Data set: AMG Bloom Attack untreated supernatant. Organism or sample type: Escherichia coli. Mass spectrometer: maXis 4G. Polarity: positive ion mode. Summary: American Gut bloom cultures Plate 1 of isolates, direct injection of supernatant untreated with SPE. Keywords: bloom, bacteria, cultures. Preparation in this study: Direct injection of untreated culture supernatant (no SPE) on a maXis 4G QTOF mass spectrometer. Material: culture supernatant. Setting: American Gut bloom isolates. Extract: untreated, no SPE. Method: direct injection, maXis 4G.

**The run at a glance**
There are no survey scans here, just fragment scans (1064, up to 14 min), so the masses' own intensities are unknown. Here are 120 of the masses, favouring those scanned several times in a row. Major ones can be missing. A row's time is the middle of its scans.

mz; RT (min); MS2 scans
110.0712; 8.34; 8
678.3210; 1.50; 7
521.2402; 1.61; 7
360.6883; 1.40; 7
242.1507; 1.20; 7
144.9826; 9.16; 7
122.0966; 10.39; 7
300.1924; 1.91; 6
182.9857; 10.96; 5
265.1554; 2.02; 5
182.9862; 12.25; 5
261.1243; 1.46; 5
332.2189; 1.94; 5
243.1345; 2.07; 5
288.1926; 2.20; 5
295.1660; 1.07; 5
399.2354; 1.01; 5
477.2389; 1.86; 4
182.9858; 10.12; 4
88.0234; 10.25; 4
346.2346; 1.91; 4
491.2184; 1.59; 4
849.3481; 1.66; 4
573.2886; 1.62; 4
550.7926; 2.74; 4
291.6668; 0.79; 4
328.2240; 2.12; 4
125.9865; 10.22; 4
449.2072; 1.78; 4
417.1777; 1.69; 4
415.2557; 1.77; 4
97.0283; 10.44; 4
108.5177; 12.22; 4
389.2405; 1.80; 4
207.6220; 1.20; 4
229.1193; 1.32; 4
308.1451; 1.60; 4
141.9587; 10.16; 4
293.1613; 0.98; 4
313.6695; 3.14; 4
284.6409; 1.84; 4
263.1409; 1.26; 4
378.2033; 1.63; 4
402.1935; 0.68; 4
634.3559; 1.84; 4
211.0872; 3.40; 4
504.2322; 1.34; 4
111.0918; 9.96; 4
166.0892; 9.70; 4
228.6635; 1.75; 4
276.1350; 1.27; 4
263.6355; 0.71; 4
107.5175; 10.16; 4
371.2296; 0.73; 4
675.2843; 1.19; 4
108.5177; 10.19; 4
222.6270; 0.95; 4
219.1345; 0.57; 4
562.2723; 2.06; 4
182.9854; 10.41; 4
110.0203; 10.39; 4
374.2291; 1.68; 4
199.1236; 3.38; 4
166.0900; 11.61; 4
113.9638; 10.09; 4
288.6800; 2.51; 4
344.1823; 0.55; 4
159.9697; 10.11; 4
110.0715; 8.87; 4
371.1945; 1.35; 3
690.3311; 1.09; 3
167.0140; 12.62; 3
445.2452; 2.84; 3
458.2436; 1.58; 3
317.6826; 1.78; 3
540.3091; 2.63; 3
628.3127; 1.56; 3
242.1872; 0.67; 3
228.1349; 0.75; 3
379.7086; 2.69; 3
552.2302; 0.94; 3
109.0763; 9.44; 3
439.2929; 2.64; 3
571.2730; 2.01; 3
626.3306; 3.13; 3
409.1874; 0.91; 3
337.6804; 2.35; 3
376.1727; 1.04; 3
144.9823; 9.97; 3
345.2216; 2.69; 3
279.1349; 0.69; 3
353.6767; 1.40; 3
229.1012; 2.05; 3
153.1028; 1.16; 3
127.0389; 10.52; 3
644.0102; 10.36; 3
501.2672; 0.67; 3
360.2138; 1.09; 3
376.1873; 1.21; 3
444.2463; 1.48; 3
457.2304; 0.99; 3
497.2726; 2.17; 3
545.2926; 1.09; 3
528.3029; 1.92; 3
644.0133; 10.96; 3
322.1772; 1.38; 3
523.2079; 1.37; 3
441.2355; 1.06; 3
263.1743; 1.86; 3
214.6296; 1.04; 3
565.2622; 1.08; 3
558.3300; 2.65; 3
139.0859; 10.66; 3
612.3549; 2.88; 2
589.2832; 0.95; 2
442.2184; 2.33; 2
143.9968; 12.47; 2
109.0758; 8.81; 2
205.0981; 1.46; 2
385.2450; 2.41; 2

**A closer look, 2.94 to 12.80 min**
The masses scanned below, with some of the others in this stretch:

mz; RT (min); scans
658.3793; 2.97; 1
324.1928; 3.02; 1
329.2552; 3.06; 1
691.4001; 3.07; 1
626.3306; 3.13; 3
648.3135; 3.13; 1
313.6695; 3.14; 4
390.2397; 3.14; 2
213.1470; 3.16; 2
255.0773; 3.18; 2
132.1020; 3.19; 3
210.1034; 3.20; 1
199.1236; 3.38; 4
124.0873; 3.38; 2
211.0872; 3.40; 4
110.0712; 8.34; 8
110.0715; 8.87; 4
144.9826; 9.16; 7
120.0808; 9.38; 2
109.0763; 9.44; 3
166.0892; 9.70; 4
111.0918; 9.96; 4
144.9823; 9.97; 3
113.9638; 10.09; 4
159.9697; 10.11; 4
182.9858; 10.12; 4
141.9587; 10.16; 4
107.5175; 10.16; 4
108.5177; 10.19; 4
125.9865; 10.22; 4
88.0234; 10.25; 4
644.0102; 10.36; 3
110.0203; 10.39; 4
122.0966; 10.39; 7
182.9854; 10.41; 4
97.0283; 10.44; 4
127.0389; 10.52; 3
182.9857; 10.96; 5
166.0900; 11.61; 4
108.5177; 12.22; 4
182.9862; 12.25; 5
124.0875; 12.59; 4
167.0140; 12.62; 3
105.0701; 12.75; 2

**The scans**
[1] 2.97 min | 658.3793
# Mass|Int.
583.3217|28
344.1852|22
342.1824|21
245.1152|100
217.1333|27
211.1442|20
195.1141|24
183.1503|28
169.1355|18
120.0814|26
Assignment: Formula: undetermined. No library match.

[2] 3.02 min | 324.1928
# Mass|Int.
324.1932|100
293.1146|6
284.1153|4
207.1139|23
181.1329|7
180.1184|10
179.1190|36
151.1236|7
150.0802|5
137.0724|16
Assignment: Composition C16H26N3O4+; not identified further. This scan alone may not settle the call.

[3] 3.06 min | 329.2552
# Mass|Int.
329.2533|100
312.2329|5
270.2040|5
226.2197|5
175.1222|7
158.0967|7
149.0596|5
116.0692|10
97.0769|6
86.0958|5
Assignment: Ion C16H33N4O3+, likely [M+H]+ of C16H32N4O3; structure open.

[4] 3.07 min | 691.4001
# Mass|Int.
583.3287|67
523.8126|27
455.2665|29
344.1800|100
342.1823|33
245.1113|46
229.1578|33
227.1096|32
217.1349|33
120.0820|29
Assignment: Formula: undetermined. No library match.

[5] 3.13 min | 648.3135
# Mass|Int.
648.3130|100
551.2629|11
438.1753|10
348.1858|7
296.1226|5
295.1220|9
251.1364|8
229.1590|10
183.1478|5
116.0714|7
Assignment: Ion C31H43N7NaO7+, likely [M+Na]+ of C31H43N7O7; structure open. This ion alone may not settle the call.

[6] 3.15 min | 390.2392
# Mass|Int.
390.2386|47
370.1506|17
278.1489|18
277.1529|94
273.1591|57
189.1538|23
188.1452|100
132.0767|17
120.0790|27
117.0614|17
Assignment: Best ion formula, uncertain: C21H32N3O4+. This scan alone may not settle the call.

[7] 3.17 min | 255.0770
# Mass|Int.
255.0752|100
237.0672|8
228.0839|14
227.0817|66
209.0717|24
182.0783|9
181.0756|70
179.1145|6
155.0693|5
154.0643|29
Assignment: Precursor loses CO to 227.0817, CH2O2 to 209.0717, C2H2O3 to 181.0756. Ion C14H11N2O3+, likely [M+H]+ of C14H10N2O3; structure open. This scan alone may not settle the call.
Structure candidates for C14H10N2O3 [M+H]+, most likely first:
6% O=C(O)c1cc2c([nH]c3ccccc32)c(C=CO)n1 (in silico)
5% 9H-Pyrido(3,4-b)indole-3-carboxylic acid, 1-acetyl-, CC(=O)c1nc(C(=O)O)cc2c1[nH]c1ccccc12
3% 5-methyl-4-oxo-1H-1,10-phenanthroline-2-carboxylic acid, Cc1cc2cccnc2c2[nH]c(C(=O)O)cc(=O)c12
86% none of these

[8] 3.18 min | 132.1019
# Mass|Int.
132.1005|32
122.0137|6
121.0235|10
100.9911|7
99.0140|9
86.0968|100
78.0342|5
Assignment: Precursor loses CH2O2 to 86.0968. Ion C6H14NO2+, likely [M+H]+ of C6H13NO2; structure open.

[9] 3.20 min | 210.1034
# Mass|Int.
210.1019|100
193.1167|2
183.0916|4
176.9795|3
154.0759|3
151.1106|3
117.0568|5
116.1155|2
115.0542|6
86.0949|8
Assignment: Precursor loses HCN to 183.0916. Composition C13H12N3+; not identified further. This scan alone may not settle the call.

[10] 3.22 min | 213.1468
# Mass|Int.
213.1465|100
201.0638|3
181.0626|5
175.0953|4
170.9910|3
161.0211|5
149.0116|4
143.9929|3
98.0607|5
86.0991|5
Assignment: Best ion formula, uncertain: C10H22NaO3+. This ion alone may not settle the call.

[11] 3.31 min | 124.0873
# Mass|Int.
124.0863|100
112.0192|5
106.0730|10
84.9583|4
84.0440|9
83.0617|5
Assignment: Composition C6H10N3+; not identified further. This scan alone may not settle the call.

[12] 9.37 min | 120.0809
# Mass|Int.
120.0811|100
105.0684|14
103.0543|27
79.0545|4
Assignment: Composition C8H10N+; not identified further.

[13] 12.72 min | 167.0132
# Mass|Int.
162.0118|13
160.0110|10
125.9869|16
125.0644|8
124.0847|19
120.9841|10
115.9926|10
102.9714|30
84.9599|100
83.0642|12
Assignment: Likely calcium adduct ion: CaC5H7N2O2+.

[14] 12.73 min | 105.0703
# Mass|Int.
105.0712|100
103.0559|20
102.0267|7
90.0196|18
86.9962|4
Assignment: Best ion formula, uncertain: C8H9+. This scan alone may not settle the call.

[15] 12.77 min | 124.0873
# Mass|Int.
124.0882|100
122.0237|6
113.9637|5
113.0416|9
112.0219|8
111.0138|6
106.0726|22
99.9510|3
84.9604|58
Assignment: Composition C6H10N3+; not identified further. This scan alone may not settle the call.

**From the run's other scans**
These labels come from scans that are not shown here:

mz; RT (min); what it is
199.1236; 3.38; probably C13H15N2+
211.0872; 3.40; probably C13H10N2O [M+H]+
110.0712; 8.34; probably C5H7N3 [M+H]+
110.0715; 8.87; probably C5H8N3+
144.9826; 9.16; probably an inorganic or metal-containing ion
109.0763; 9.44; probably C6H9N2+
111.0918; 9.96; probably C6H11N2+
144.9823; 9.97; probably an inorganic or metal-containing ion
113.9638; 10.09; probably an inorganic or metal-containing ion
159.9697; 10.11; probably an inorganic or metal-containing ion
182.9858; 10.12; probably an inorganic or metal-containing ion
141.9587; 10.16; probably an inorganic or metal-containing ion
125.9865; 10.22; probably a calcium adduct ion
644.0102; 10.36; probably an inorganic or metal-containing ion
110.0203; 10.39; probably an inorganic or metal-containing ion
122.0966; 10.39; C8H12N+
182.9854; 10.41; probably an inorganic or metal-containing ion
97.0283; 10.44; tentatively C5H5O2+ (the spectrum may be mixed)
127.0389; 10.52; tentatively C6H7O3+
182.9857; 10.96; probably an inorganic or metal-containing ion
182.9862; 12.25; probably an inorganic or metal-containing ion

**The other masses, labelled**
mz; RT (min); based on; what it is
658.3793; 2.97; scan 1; unknown
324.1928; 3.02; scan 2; probably C16H26N3O4+
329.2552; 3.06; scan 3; probably C16H32N4O3 [M+H]+
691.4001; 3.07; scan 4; unknown
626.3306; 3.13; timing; probably [M+H]+ of the molecule that gives 648.3135 (C31H43N7O7)
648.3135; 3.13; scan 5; probably C31H43N7O7 [M+Na]+
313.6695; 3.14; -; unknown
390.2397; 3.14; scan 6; tentatively C21H32N3O4+
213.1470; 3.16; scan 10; tentatively C10H22NaO3+
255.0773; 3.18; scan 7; probably C14H10N2O3 [M+H]+
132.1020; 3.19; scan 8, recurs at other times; probably C6H13NO2 [M+H]+ (perhaps background, or a peak's tail)
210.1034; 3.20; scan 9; probably C13H12N3+
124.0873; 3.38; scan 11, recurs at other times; probably C6H10N3+ (perhaps background, or a peak's tail)
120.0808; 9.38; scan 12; C8H10N+
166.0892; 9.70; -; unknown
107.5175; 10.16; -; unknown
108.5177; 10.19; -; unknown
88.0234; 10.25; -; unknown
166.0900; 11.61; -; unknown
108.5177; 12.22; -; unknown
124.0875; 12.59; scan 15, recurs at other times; probably C6H10N3+ (perhaps background, or a peak's tail)
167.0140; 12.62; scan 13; probably a calcium adduct ion
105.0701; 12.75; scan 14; tentatively C8H9+

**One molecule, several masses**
- At 3.13 min, 2 masses probably come from one molecule, C31H43N7O7: 648.3135 [M+Na]+ and 626.3306 [M+H]+.